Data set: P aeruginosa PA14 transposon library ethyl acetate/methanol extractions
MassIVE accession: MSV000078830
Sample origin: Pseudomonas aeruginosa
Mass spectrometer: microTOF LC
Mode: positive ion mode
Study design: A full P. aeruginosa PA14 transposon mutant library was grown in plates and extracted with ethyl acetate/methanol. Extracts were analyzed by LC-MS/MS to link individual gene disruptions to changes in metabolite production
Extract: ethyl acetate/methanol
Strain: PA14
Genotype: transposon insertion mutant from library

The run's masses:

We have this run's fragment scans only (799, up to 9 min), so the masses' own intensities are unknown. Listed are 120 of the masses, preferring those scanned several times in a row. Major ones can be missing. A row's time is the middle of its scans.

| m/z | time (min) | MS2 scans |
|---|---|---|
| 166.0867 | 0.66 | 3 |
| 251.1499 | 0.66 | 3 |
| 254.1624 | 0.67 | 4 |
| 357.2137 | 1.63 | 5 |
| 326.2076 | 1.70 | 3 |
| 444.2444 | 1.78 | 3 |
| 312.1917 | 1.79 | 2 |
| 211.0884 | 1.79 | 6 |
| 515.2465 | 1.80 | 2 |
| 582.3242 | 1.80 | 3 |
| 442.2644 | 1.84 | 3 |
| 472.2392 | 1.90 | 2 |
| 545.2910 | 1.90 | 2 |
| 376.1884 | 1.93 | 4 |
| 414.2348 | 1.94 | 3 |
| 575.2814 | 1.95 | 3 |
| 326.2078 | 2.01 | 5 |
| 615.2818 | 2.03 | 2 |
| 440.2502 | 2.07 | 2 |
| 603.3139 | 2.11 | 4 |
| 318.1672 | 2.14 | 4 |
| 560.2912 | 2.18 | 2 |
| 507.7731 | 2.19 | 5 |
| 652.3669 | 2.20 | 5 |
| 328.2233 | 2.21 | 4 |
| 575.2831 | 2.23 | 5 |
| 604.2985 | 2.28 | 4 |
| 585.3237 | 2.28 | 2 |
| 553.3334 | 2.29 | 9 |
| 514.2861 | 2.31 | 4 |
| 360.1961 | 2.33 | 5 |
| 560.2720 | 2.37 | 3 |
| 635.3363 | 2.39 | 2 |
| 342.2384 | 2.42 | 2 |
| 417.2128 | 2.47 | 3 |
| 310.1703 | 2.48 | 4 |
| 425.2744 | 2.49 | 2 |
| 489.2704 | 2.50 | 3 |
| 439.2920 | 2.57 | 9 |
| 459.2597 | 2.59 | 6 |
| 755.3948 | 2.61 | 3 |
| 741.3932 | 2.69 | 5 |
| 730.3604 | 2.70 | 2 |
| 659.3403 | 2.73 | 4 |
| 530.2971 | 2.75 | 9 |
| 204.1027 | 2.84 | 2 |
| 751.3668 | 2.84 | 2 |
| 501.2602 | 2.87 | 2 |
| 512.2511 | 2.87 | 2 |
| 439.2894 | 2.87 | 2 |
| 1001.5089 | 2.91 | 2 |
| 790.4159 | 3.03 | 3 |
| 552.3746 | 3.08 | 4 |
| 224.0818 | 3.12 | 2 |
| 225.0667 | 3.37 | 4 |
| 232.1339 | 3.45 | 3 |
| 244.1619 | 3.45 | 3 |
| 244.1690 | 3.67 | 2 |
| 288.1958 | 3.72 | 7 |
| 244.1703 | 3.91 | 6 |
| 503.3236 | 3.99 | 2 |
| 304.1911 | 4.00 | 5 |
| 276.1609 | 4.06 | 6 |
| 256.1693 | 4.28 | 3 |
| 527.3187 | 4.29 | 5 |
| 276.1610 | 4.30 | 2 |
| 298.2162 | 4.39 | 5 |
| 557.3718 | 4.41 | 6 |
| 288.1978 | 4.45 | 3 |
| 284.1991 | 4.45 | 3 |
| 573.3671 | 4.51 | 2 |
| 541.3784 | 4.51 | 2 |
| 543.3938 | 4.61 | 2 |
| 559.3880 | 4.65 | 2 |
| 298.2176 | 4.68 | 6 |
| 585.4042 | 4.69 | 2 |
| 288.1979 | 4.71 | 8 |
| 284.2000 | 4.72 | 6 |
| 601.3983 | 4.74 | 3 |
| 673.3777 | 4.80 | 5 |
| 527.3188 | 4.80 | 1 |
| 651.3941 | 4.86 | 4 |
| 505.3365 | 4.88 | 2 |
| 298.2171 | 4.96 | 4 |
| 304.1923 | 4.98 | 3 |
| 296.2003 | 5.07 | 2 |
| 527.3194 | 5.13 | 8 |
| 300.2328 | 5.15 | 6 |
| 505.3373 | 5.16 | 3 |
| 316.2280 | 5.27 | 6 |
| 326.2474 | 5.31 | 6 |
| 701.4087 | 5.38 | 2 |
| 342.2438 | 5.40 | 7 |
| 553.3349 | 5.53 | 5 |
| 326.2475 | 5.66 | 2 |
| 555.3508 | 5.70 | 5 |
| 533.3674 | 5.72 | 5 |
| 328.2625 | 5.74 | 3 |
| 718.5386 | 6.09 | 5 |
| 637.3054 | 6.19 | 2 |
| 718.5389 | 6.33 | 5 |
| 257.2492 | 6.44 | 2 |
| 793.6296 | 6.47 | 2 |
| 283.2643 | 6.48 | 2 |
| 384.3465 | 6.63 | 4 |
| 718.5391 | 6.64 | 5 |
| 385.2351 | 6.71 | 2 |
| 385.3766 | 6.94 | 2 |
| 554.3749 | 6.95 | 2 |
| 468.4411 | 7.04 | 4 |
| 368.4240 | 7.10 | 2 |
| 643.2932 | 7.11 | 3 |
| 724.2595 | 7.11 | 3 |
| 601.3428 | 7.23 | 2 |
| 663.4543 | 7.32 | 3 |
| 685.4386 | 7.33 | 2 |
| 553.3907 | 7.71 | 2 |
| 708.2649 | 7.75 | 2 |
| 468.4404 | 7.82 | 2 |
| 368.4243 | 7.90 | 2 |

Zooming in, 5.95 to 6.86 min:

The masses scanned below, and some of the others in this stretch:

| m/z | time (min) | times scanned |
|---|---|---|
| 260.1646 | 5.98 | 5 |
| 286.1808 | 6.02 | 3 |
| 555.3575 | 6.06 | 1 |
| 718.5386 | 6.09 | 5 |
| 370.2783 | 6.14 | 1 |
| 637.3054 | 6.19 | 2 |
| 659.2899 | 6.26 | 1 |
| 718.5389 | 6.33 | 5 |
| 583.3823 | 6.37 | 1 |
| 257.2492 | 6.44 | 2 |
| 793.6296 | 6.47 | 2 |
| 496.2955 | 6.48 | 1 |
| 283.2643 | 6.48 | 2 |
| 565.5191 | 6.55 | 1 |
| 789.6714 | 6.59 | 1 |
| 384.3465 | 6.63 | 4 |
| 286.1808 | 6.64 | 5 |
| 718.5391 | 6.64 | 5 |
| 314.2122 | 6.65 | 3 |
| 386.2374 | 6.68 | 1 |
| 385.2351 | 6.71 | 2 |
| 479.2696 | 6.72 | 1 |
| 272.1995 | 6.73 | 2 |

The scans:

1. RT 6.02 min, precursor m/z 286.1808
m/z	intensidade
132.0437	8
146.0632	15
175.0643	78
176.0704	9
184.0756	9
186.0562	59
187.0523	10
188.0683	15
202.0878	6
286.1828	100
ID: C18H24NO2+; most likely C18H23NO2 as [M+H]+. No structure assigned. Likely class: Quinolines and derivatives.
Fragment ions: 286.1828 C18H24NO2+ precursor | 202.0878 C12H12NO2+ loss of C6H12 | 188.0683 C11H10NO2+ loss of C7H14 | 186.0562 C11H8NO2+ | 184.0756 C12H10NO+ | 132.0437 C8H6NO+

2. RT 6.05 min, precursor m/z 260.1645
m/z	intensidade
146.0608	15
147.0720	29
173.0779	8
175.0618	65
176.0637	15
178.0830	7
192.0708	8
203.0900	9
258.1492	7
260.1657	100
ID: [M+H]+ of C16H21NO2; a weak lead is 2-heptyl-3-hydroxy-4(1H)-Quinolone, CCCCCCCc1nc2ccccc2c(O)c1O or something close to it.

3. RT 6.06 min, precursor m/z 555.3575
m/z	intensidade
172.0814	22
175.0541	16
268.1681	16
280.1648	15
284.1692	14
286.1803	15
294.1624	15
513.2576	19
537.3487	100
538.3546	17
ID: Tentative composition C28H52NaO9+. A better scan would help confirm this.

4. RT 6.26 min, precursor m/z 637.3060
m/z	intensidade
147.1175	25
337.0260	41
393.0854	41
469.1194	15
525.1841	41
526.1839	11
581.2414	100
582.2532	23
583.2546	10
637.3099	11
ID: Tentative composition C33H51O8P2+.
Candidates for C33H50O8P2 [M+H]+, with the chance of each: CC(C)(C)c1ccc(OP2(=O)OCC3(CO2)COP(=O)(Oc2ccc(C(C)(C)C)cc2C(C)(C)C)OC3)c(C(C)(C)C)c1 (0.47) | other (0.53)
Fragment ions: 637.3099 C33H51O8P2+ precursor | 581.2414 C29H43O8P2+ loss of C4H8 | 525.1841 C25H35O8P2+ | 469.1194 C21H27O8P2+ | 393.0854 C15H23O8P2+ | 147.1175 C11H15+

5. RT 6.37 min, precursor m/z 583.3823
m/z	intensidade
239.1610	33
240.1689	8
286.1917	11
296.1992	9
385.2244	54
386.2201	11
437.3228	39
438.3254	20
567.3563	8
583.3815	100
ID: C30H56NaO9+; most likely C30H56O9 as [M+Na]+. No structure assigned. Likely class: Fatty Acyls. A better scan would help confirm this.
Candidates for C30H56O9 [M+Na]+, with the chance of each: CCCCCCCCCC(CC(=O)O)OC(=O)CC(CCCCCCCCC)OC1OC(C)C(O)C(O)C1O (0.40) | other (0.60)
Fragment ions: 583.3815 C30H56NaO9+ precursor | 567.3563 C29H52NaO9+ loss of CH4 | 437.3228 C24H46NaO5+ | 385.2244 C20H33O7+ | 239.1610 C12H24NaO3+

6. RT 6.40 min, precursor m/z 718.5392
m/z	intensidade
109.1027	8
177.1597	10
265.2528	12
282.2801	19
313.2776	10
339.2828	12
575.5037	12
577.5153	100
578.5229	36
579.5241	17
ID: C39H77NO8P+; most likely C39H76NO8P as [M+H]+. No structure assigned. Likely class: Glycerophospholipids.
Fragment ions: 578.5229 C33H73NO4P+ | 577.5153 C37H69O4+ | 575.5037 C37H67O4+ | 282.2801 C18H36NO+ | 265.2528 C18H33O+ | 109.1027 C8H13+

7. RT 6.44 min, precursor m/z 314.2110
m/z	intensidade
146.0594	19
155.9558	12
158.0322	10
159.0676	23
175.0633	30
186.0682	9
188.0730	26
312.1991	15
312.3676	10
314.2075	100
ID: C20H28NO2+; most likely C20H27NO2 as [M+H]+. No structure assigned.

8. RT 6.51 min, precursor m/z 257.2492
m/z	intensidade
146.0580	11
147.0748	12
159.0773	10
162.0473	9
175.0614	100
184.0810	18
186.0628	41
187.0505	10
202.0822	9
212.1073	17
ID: Tentative composition C16H33O2+. A better scan would help confirm this. Much of the strong signal is not assigned to this ion.

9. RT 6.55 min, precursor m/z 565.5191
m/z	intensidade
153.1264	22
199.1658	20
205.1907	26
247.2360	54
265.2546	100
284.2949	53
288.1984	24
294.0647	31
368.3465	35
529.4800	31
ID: Tentative composition C36H69O4+. Much of the strong signal is not assigned to this ion.

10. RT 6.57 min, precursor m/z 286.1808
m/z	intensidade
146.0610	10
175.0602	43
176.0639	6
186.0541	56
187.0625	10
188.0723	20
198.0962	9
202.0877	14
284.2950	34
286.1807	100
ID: C18H24NO2+; most likely C18H23NO2 as [M+H]+. No structure assigned. Likely class: Quinolines and derivatives.
Candidates for C18H23NO2 [M+H]+, with the chance of each: 1-hydroxy-2-(non-1-en-1-yl)quinolin-4-one, CCCCCCCC=Cc1cc(=O)c2ccccc2n1O (0.38) | 1-hydroxy-2-[(E)-non-2-enyl]quinolin-4-one, CCCCCCC=CCc1cc(=O)c2ccccc2n1O (0.07) | 3-(3-cyclohexylpropyl)-4-hydroxy-1H-quinolin-2-one, O=c1[nH]c2ccccc2c(O)c1CCCC1CCCCC1 (0.03) | other (0.52)
Fragment ions: 286.1807 C18H24NO2+ precursor | 202.0877 C12H12NO2+ loss of C6H12 | 188.0723 C11H10NO2+ loss of C7H14 | 186.0541 C11H8NO2+ | 146.0610 C9H8NO+

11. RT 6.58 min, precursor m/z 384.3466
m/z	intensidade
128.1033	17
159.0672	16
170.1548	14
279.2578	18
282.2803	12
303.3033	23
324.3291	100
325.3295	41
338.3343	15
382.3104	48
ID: Tentative composition C23H46NO3+.
Candidates for C23H45NO3 [M+H]+, with the chance of each: [1-(octadecylamino)-1-oxopropan-2-yl] acetate, CCCCCCCCCCCCCCCCCCNC(=O)C(C)OC(C)=O (0.14) | other (0.86)
Fragment ions: 324.3291 C21H42NO+ loss of C2H4O2 | 303.3033 C22H39+ | 282.2803 C18H36NO+ | 170.1548 C10H20NO+

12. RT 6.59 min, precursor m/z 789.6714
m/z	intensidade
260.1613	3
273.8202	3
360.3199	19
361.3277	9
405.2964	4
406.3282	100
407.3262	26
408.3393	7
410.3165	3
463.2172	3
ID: Tentative composition C46H90N2NaO6+.
Fragment ions: 361.3277 C21H45O4+ | 360.3199 C22H43NNaO+

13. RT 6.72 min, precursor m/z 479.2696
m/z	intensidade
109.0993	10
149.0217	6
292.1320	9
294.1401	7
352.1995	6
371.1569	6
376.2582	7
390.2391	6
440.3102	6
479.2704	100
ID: Tentative composition C28H41NaO3P+. Another ion of the same compound would help confirm this.

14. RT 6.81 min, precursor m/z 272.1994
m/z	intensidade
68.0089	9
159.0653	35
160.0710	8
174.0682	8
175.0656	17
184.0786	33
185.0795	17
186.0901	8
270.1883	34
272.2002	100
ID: C18H26NO+; most likely C18H25NO as [M+H]+. No structure assigned. Much of the strong signal is not assigned to this ion.

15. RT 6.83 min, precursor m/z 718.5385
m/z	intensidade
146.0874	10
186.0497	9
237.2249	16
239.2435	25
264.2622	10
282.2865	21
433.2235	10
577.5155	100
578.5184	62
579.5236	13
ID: C39H77NO8P+; most likely C39H76NO8P as [M+H]+. No structure assigned. Likely class: Glycerophospholipids.
Fragment ions: 577.5155 C37H69O4+

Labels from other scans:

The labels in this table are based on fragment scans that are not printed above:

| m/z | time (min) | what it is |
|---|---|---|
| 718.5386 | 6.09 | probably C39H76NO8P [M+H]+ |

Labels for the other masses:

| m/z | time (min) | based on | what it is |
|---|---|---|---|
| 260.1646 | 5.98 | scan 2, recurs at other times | tentatively 2-heptyl-3-hydroxy-4(1H)-Quinolone or an isomer, C16H21NO2 [M+H]+ (perhaps background, or a peak's tail) |
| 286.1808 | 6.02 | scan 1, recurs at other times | probably C18H23NO2 [M+H]+ (perhaps background, or a peak's tail) |
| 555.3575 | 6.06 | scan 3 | tentatively C28H52NaO9+ |
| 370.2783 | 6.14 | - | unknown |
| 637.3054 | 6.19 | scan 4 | tentatively C33H51O8P2+ |
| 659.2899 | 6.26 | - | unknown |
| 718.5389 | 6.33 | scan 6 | probably C39H76NO8P [M+H]+ |
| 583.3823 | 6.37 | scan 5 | probably C30H56O9 [M+Na]+ |
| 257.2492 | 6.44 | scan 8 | tentatively C16H33O2+ (the spectrum may be mixed) |
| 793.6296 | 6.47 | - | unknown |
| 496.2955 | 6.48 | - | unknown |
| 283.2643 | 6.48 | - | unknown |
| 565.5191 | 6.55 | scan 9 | tentatively C36H69O4+ (the spectrum may be mixed) |
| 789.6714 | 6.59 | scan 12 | tentatively C46H90N2NaO6+ |
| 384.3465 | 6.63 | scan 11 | tentatively C23H46NO3+ |
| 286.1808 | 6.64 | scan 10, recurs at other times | probably C18H23NO2 [M+H]+ (perhaps background, or a peak's tail) |
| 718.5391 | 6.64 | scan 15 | probably C39H76NO8P [M+H]+ |
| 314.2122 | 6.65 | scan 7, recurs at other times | probably C20H27NO2 [M+H]+ (perhaps background, or a peak's tail) |
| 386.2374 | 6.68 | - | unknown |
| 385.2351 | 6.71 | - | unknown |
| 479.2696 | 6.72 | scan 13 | tentatively C28H41NaO3P+ |
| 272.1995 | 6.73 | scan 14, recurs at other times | probably C18H25NO [M+H]+ (the spectrum may be mixed) (perhaps background, or a peak's tail) |